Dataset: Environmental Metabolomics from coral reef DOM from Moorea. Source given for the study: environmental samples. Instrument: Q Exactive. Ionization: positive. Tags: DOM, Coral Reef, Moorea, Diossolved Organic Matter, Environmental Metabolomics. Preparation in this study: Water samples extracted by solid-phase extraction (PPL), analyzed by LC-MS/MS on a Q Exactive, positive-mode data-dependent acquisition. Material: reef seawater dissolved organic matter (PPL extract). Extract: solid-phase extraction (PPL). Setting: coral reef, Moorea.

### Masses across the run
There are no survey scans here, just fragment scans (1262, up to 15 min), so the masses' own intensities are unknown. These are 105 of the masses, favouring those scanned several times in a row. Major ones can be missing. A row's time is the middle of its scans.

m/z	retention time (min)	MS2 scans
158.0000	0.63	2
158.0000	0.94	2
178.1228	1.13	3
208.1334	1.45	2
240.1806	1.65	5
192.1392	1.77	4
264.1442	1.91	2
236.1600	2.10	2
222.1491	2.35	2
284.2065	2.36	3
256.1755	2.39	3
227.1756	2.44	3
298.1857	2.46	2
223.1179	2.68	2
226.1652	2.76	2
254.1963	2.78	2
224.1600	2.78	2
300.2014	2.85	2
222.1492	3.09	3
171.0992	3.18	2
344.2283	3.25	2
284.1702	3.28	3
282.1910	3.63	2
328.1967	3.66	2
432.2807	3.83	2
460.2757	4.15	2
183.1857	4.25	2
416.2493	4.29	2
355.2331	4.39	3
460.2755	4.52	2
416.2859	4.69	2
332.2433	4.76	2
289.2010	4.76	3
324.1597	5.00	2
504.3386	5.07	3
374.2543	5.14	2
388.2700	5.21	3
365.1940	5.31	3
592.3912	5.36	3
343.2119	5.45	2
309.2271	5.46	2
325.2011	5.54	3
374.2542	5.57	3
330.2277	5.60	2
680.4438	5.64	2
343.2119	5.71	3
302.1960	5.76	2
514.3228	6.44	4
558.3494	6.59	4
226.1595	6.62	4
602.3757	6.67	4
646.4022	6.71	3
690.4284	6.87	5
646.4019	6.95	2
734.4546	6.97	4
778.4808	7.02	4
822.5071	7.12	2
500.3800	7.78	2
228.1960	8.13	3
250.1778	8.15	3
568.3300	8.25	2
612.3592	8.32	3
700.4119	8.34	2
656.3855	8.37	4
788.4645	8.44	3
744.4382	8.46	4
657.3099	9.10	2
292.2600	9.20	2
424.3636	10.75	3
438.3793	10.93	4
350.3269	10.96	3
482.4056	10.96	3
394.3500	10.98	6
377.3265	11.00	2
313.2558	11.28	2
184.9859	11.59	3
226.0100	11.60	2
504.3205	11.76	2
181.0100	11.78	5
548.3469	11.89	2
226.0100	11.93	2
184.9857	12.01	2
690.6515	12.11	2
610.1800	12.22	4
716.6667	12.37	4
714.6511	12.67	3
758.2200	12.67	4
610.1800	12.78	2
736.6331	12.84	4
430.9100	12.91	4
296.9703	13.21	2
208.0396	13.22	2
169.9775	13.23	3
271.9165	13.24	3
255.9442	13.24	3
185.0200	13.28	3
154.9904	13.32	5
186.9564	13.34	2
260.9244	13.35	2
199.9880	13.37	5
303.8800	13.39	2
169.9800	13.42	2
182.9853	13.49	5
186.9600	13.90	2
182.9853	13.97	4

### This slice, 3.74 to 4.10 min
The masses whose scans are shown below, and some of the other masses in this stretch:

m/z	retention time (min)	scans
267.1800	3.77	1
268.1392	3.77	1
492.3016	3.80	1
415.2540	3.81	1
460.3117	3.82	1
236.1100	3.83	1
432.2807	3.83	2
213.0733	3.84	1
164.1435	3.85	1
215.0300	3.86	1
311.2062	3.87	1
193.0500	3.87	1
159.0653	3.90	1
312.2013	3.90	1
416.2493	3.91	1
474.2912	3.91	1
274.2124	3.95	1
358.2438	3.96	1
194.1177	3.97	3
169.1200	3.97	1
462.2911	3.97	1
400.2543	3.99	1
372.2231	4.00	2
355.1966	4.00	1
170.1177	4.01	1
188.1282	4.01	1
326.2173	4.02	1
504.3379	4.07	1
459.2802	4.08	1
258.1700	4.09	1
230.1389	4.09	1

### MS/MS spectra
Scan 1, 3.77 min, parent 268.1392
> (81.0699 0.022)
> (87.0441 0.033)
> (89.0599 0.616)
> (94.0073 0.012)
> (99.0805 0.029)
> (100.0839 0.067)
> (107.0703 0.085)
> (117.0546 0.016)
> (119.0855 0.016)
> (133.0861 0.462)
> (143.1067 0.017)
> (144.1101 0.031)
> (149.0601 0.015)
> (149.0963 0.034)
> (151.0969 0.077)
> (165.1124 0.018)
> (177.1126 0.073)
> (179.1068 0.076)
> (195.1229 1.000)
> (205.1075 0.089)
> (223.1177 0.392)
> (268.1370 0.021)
Mass differences fit CH3NO to 223.1177. Candidate ion formulas, none certain: C10H22NO7+, score 0.90. If right, neutral C10H18O7, [M+NH4]+. Assuming C10H22NO7+: assigned ions: 223.1177 C9H19O6+, 205.1075 C9H17O5+, 195.1229 C8H19O5+, 177.1126 C8H17O4+, 151.0969 C6H15O4+, 133.0861 C6H13O3+, 107.0703 C4H11O3+, 89.0599 C4H9O2+. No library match.

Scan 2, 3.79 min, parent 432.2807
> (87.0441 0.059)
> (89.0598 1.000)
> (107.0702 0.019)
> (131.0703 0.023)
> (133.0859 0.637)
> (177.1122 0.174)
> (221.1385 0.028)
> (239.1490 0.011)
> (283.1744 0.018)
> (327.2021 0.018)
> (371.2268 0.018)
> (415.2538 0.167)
Likely Nonaethylene glycol, OCCOCCOCCOCCOCCOCCOCCOCCOCCO (C18H38O10, [M+NH4]+). Likely class: Organooxygen compounds.
Fragment ions: m/z 415.2538 C18H39O10+ loss of NH3; m/z 177.1122 C8H17O4+ (piece *CCOCCOCCOCCO); m/z 133.0859 C6H13O3+ (piece *CCOCCOCCO); m/z 89.0598 C4H9O2+ (piece *CCOCCO); m/z 87.0441 C4H7O2+
Chance of each structure for C18H38O10 [M+NH4]+: Nonaethylene glycol, OCCOCCOCCOCCOCCOCCOCCOCCOCCO: 88%; other: 12%

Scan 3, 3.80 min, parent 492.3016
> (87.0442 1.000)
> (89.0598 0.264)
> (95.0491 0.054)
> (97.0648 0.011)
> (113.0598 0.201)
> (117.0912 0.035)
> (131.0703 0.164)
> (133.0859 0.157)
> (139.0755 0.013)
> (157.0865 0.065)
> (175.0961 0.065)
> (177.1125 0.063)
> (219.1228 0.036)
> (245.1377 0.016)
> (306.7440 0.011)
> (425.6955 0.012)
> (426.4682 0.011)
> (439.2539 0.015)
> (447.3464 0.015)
[M+NH4]+ of C20H42O12; a weak lead is OCCOCCOCCOCCOCCOOCCOCCOCCOCCOCCO or something close to it. Likely class: Organooxygen compounds.
Fragment ions: m/z 177.1125 C8H17O4+; m/z 175.0961 C8H15O4+; m/z 157.0865 C8H13O3+; m/z 133.0859 C6H13O3+; m/z 131.0703 C6H11O3+; m/z 113.0598 C6H9O2+; m/z 95.0491 C6H7O+; m/z 89.0598 C4H9O2+; m/z 87.0442 C4H7O2+
Chance of each structure for C20H42O12 [M+NH4]+: OCCOCCOCCOCCOCCOOCCOCCOCCOCCOCCO: 20%; other: 80%

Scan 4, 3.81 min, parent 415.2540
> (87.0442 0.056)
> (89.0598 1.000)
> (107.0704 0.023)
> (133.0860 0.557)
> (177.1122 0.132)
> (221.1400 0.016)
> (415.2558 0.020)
Elutes with scan 2, and the two masses fit one molecule, C18H38O10, as [M+NH4]+ there and [M+H]+ here. [M+H]+ of C18H38O10: Nonaethylene glycol, OCCOCCOCCOCCOCCOCCOCCOCCOCCO.
Fragment ions: m/z 415.2558 C18H39O10+ (precursor); m/z 177.1122 C8H17O4+ (piece *CCOCCOCCOCCO); m/z 133.0860 C6H13O3+ (piece *CCOCCOCCO); m/z 89.0598 C4H9O2+ (piece *CCOCCO); m/z 87.0442 C4H7O2+
Chance of each structure for C18H38O10 [M+H]+: Nonaethylene glycol, OCCOCCOCCOCCOCCOCCOCCOCCOCCO: 92%; other: 8%

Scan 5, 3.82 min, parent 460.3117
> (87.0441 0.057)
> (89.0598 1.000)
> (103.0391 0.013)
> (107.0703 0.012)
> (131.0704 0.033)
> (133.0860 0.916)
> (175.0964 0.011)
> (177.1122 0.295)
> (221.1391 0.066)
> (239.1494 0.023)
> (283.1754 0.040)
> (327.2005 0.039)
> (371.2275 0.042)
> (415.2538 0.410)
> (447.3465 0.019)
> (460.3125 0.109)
Tentatively PEG-10EO, CCOCCOCCOCCOCCOCCOCCOCCOCCOCCO (C20H42O10, [M+NH4]+).
Fragment ions: m/z 460.3125 C20H46NO10+ (precursor); m/z 415.2538 C18H39O10+ loss of C2H7N; m/z 371.2275 C16H35O9+ loss of C4H11NO; m/z 221.1391 C10H21O5+; m/z 177.1122 C8H17O4+; m/z 133.0860 C6H13O3+; m/z 89.0598 C4H9O2+; m/z 87.0441 C4H7O2+
Chance of each structure for C20H42O10 [M+NH4]+: PEG-10EO, CCOCCOCCOCCOCCOCCOCCOCCOCCOCCO: 55%; other: 45%

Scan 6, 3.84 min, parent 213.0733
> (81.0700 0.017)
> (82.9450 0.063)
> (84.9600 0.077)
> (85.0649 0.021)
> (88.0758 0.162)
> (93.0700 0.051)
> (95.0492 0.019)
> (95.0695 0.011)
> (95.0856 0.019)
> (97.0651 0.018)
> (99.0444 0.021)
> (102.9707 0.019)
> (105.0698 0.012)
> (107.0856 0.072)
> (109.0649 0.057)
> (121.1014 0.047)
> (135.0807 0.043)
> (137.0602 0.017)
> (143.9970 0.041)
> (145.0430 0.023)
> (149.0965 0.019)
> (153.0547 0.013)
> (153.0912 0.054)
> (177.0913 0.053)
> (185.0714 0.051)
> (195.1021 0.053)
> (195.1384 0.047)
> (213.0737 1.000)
Ion formula probably C8H14NaO5+. This scan alone may not settle the call.

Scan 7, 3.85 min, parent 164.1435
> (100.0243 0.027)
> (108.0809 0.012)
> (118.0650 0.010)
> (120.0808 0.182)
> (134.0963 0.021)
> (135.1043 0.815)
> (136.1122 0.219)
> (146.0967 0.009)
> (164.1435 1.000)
Ion C11H18N+, likely [M+H]+ of C11H17N; structure open.
Fragment ions: m/z 164.1435 C11H18N+ (precursor); m/z 136.1122 C9H14N+ loss of C2H4; m/z 135.1043 C9H13N+•; m/z 120.0808 C8H10N+ loss of C3H8
Chance of each structure for C11H17N [M+H]+: N,N-diethyl-3-methylaniline, CCN(CC)c1cccc(C)c1: 48%; N,N-diethyl-4-methylaniline, CCN(CC)c1ccc(C)cc1: 4%; other: 48%

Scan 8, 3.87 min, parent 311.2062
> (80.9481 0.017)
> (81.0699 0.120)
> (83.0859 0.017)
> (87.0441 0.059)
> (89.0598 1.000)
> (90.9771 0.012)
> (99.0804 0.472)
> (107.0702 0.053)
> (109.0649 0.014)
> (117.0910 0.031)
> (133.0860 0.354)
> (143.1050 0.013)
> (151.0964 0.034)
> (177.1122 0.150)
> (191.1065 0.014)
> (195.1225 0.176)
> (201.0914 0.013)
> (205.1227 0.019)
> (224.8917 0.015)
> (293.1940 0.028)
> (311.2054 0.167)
Ion C14H31O7+, likely [M+H]+ of C14H30O7; structure open. Likely class: Organooxygen compounds.
Fragment ions: m/z 311.2054 C14H31O7+ (precursor); m/z 195.1225 C8H19O5+ loss of C6H12O2; m/z 177.1122 C8H17O4+ loss of C6H14O3; m/z 133.0860 C6H13O3+ loss of C8H18O4; m/z 107.0702 C4H11O3+; m/z 99.0804 C6H11O+; m/z 89.0598 C4H9O2+; m/z 87.0441 C4H7O2+; m/z 81.0699 C6H9+
Chance of each structure for C14H30O7 [M+H]+: CCC(CO)(CO)COCCOCCOCCOCCO: 49%; other: 51%

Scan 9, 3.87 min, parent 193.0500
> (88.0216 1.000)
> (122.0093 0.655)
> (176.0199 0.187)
Ion formula probably C10H9O4+. This scan alone may not settle the call. Much of the strong signal is not assigned to this ion.

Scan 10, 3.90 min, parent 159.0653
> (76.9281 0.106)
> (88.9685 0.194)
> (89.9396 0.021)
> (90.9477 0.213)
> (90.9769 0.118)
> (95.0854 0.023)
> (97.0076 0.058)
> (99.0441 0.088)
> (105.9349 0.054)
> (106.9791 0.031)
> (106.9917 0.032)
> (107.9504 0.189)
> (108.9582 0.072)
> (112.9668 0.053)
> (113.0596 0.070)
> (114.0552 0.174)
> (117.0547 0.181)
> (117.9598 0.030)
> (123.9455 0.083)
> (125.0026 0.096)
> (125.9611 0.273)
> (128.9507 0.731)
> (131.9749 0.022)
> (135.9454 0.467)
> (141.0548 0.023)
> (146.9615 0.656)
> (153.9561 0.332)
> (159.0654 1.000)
Ion formula probably C7H11O4+. Possibly formed in the source. Much of the strong signal is not assigned to this ion.

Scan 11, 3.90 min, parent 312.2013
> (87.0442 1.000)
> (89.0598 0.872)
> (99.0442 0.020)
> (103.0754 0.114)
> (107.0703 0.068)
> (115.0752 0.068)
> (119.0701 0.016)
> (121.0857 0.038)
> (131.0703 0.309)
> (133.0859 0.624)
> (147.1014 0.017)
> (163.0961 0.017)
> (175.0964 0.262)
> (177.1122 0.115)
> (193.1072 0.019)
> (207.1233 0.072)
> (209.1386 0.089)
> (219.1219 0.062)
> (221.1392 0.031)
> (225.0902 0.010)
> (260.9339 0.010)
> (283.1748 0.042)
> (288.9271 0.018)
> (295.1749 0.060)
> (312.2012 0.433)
Ion C13H30NO7+, likely [M+NH4]+ of C13H26O7; structure open.
Fragment ions: m/z 312.2012 C13H30NO7+ (precursor); m/z 295.1749 C13H27O7+ loss of NH3; m/z 283.1748 C12H27O7+ loss of CH3N; m/z 219.1219 C10H19O5+; m/z 209.1386 C9H21O5+ loss of C4H9NO2; m/z 207.1233 C9H19O5+ loss of C4H11NO2; m/z 177.1122 C8H17O4+ loss of C5H13NO3; m/z 133.0859 C6H13O3+ loss of C7H17NO4; m/z 131.0703 C6H11O3+; m/z 115.0752 C6H11O2+; m/z 107.0703 C4H11O3+; m/z 103.0754 C5H11O2+; m/z 89.0598 C4H9O2+; m/z 87.0442 C4H7O2+
Chance of each structure for C13H26O7 [M+NH4]+: COCCOCCOCCOCCOCCC(=O)OC: 29%; OCCOCCOCCOCCOCCOCC1CO1: 4%; COCCOCCOCCOCCOCCOCC=O: 4%; other: 63%

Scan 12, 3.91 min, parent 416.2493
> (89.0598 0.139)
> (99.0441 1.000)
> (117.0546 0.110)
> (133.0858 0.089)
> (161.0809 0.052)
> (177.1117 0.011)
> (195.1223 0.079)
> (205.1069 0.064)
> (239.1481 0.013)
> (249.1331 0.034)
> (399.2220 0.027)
Ion C17H38NO10+, likely [M+NH4]+ of C17H34O10; structure open.
Fragment ions: m/z 205.1069 C9H17O5+; m/z 195.1223 C8H19O5+; m/z 161.0809 C7H13O4+; m/z 133.0858 C6H13O3+; m/z 117.0546 C5H9O3+; m/z 99.0441 C5H7O2+; m/z 89.0598 C4H9O2+
Chance of each structure for C17H34O10 [M+NH4]+: O=C(O)CCOCCOCCOCCOCCOCCOCCOCCO: 26%; O=C(CCOCCOCCOCCOCCOCCOCCO)OCCO (in silico): 5%; O=C(CCOCCOCCOCCOCCO)OCCOCCOCCO (in silico): 3%; other: 66%

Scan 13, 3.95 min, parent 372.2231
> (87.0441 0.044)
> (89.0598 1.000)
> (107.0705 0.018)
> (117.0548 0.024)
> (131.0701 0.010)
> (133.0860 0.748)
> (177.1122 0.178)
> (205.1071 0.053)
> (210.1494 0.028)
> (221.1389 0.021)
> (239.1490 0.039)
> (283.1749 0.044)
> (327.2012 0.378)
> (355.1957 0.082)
Ion C15H34NO9+, likely [M+NH4]+ of C15H30O9; structure open. Likely class: Carboxylic acids and derivatives.
Fragment ions: m/z 355.1957 C15H31O9+ loss of NH3; m/z 327.2012 C14H31O8+ loss of CH3NO; m/z 283.1749 C12H27O7+ loss of C3H7NO2; m/z 177.1122 C8H17O4+ loss of C7H17NO5; m/z 133.0860 C6H13O3+; m/z 89.0598 C4H9O2+; m/z 87.0441 C4H7O2+
Chance of each structure for C15H30O9 [M+NH4]+: O=C(O)CCOCCOCCOCCOCCOCCOCCO: 43%; COC(=O)COCCOCCOCCOCCOCCOCCO: 9%; other: 48%

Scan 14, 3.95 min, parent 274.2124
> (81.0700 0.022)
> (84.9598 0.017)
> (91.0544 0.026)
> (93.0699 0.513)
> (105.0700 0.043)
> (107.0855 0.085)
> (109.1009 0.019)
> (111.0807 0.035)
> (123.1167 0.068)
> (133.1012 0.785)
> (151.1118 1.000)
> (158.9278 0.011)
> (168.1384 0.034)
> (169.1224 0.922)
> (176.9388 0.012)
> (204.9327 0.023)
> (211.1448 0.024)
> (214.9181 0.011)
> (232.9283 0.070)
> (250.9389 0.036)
Small ions: 169.1224 C10H17O2+, 151.1118 C10H15O+, 123.1167 C9H15+, 107.0855 C8H11+, 93.0699 C7H9+. Formula: undetermined. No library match.

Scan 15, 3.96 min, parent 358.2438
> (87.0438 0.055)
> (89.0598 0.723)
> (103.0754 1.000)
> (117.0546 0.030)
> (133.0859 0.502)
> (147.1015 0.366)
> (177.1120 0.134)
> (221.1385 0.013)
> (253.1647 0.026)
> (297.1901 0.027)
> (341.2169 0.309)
Likely COCCOCCOCCOCCOCCOCCOCCO (C15H32O8, [M+NH4]+).
Fragment ions: m/z 341.2169 C15H33O8+ loss of NH3; m/z 177.1120 C8H17O4+; m/z 147.1015 C7H15O3+ (piece *CCOCCOCCOC); m/z 133.0859 C6H13O3+; m/z 103.0754 C5H11O2+ (piece *CCOCCOC); m/z 89.0598 C4H9O2+; m/z 87.0438 C4H7O2+
Chance of each structure for C15H32O8 [M+NH4]+: COCCOCCOCCOCCOCCOCCOCCO: 76%; other: 24%

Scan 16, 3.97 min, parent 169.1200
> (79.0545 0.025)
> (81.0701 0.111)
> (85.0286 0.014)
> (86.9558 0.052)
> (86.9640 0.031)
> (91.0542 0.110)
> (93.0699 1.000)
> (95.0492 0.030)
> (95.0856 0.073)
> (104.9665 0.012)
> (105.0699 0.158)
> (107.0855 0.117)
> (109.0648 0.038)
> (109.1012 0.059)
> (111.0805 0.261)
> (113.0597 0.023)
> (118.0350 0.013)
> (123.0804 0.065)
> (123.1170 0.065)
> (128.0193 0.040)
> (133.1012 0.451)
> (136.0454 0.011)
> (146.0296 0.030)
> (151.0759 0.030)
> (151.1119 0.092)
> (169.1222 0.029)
Ion C10H17O2+, likely [M+H]+ of C10H16O2; structure open.
Fragment ions: m/z 169.1222 C10H17O2+ (precursor); m/z 151.1119 C10H15O+ loss of H2O; m/z 133.1012 C10H13+ loss of 2 H2O; m/z 123.1170 C9H15+ loss of CH2O2; m/z 123.0804 C8H11O+ loss of C2H6O; m/z 111.0805 C7H11O+ loss of C3H6O; m/z 109.1012 C8H13+ loss of C2H4O2; m/z 107.0855 C8H11+ loss of C2H6O2; m/z 105.0699 C8H9+; m/z 95.0856 C7H11+ loss of C3H6O2; m/z 93.0699 C7H9+ loss of C3H8O2; m/z 91.0542 C7H7+; m/z 81.0701 C6H9+ loss of C4H8O2

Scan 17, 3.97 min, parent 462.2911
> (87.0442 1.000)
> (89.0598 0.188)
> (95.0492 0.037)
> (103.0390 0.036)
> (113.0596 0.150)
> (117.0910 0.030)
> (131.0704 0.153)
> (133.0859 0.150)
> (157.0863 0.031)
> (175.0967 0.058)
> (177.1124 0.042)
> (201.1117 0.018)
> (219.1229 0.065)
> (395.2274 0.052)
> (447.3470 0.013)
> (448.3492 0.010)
Ion C19H44NO11+, likely [M+NH4]+ of C19H40O11; structure open.
Fragment ions: m/z 395.2274 C18H35O9+; m/z 219.1229 C10H19O5+; m/z 177.1124 C8H17O4+; m/z 175.0967 C8H15O4+; m/z 133.0859 C6H13O3+; m/z 131.0704 C6H11O3+; m/z 113.0596 C6H9O2+; m/z 89.0598 C4H9O2+; m/z 87.0442 C4H7O2+
Chance of each structure for C19H40O11 [M+NH4]+: COC(O)COCCOCCOCCOCCOCCOCCOCCOCCO: 18%; OCCOCCOCCOCCOCCOCCOCCOCCOCCOCO: 5%; other: 77%

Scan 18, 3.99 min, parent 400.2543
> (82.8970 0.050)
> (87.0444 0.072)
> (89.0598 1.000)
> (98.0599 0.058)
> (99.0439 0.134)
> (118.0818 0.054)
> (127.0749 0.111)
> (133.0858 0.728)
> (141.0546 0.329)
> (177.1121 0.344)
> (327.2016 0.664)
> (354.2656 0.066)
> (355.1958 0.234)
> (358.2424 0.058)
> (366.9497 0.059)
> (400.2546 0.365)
Ion C17H38NO9+, likely [M+NH4]+ of C17H34O9; structure open.
Fragment ions: m/z 400.2546 C17H38NO9+ (precursor); m/z 355.1958 C15H31O9+ loss of C2H7N; m/z 327.2016 C14H31O8+ loss of C3H7NO; m/z 177.1121 C8H17O4+; m/z 141.0546 C7H9O3+; m/z 133.0858 C6H13O3+; m/z 127.0749 C7H11O2+; m/z 99.0439 C5H7O2+; m/z 89.0598 C4H9O2+; m/z 87.0444 C4H7O2+
Chance of each structure for C17H34O9 [M+NH4]+: CCOC(=O)CCOCCOCCOCCOCCOCCOCCO: 24%; OCCOCCOCCOCCOCCOCCOCCOCC1CO1: 11%; other: 65%

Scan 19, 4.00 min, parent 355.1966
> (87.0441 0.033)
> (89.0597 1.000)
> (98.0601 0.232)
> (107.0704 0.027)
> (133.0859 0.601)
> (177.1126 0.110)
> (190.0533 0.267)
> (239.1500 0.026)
Appears at about the same time as scan 13, and together they fit one molecule, C15H30O9, as [M+NH4]+ there and [M+H]+ here. That would make the ion C15H31O9+.
Fragment ions: m/z 177.1126 C8H17O4+ loss of C7H14O5; m/z 133.0859 C6H13O3+; m/z 89.0597 C4H9O2+

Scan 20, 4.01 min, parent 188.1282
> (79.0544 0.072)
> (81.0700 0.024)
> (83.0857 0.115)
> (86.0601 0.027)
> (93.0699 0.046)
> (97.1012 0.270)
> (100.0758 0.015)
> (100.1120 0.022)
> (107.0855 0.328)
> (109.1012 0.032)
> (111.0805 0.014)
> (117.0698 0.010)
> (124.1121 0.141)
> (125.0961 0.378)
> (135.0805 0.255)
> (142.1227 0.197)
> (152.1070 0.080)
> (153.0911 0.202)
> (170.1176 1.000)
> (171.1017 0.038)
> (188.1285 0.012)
Tentatively 9-amino-9-oxononanoic acid, NC(=O)CCCCCCCC(=O)O (C9H17NO3, [M+H]+).
Fragment ions: m/z 188.1285 C9H18NO3+ (precursor); m/z 170.1176 C9H16NO2+ loss of H2O; m/z 153.0911 C9H13O2+ loss of H2O + NH3; m/z 152.1070 C9H14NO+ loss of 2 H2O; m/z 142.1227 C8H16NO+ loss of CH2O2; m/z 135.0805 C9H11O+ loss of 2 H2O + NH3; m/z 125.0961 C8H13O+ loss of CH5NO2; m/z 124.1121 C8H14N+ loss of CH2O2 + H2O; m/z 107.0855 C8H11+; m/z 97.1012 C7H13+ loss of C2H5NO3; m/z 93.0699 C7H9+; m/z 83.0857 C6H11+ loss of C3H7NO3; m/z 79.0544 C6H7+
Chance of each structure for C9H17NO3 [M+H]+: 9-amino-9-oxononanoic acid, NC(=O)CCCCCCCC(=O)O: 53%; 8-amino-7-oxononanoic acid, CC(N)C(=O)CCCCCC(=O)O: 7%; 8-amino-2-methyl-8-oxooctanoic acid, CC(CCCCCC(N)=O)C(=O)O: 5%; other: 35%

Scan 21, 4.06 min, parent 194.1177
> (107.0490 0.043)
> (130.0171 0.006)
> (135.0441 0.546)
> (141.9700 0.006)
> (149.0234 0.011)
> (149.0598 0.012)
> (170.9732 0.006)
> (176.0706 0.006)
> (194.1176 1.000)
Composition C11H16NO2+; not identified further.
Fragment ions: m/z 194.1176 C11H16NO2+ (precursor); m/z 135.0441 C8H7O2+ loss of C3H9N; m/z 107.0490 C7H7O+ loss of C4H9NO

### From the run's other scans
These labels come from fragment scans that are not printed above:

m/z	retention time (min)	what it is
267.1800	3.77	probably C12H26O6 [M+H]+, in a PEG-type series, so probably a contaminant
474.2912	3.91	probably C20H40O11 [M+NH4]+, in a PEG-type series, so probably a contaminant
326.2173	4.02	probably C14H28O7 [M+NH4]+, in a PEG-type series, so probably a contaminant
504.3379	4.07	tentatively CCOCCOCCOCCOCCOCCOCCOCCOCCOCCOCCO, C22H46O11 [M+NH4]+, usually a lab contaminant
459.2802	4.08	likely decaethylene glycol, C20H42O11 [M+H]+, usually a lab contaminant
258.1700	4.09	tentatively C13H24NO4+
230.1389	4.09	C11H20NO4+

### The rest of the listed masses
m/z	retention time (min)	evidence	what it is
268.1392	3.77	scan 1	unknown
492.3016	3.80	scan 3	tentatively OCCOCCOCCOCCOCCOOCCOCCOCCOCCOCCO or an isomer, C20H42O12 [M+NH4]+, usually a lab contaminant
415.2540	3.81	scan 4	Nonaethylene glycol, C18H38O10 [M+H]+, usually a lab contaminant
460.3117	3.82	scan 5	tentatively PEG-10EO, C20H42O10 [M+NH4]+, usually a lab contaminant
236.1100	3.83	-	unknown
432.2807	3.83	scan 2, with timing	probably [M+NH4]+ of the molecule that gives 415.2540 (Nonaethylene glycol), usually a lab contaminant
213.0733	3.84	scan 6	tentatively C8H14NaO5+
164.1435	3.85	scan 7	probably C11H17N [M+H]+
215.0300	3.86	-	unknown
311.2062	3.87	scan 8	probably C14H30O7 [M+H]+, in a PEG-type series, so probably a contaminant
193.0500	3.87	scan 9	tentatively C10H9O4+ (the spectrum may be mixed)
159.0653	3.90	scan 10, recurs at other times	tentatively C7H11O4+ (the spectrum may be mixed) (perhaps background, or a peak's tail)
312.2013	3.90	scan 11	probably C13H26O7 [M+NH4]+
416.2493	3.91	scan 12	probably C17H34O10 [M+NH4]+, in a PEG-type series, so probably a contaminant
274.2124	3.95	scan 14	unknown
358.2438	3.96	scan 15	likely COCCOCCOCCOCCOCCOCCOCCO, C15H32O8 [M+NH4]+, usually a lab contaminant
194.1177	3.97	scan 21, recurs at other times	C11H16NO2+ (perhaps background, or a peak's tail)
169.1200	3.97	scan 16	probably C10H16O2 [M+H]+
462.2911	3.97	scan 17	probably C19H40O11 [M+NH4]+
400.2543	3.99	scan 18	probably C17H34O9 [M+NH4]+
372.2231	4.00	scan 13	probably C15H30O9 [M+NH4]+, in a PEG-type series, so probably a contaminant
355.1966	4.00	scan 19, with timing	probably [M+H]+ of the molecule that gives 372.2231 (C15H30O9), in a PEG-type series, so probably a contaminant
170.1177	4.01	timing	probably [M+H-H2O]+ of the molecule that gives 188.1282 (tentatively 9-amino-9-oxononanoic acid)
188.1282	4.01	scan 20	tentatively 9-amino-9-oxononanoic acid, C9H17NO3 [M+H]+

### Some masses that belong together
- At 3.81 min, 2 masses probably come from one molecule, Nonaethylene glycol (C18H38O10), usually a lab contaminant: 415.2540 [M+H]+ and 432.2807 [M+NH4]+.
- At 4.00 min, 2 masses probably come from one molecule, C15H30O9, in a PEG-type series, so probably a contaminant: 372.2231 [M+NH4]+ and 355.1966 [M+H]+.
- At 4.01 min, 2 masses probably come from one molecule, tentatively 9-amino-9-oxononanoic acid (C9H17NO3): 188.1282 [M+H]+ and 170.1177 [M+H-H2O]+.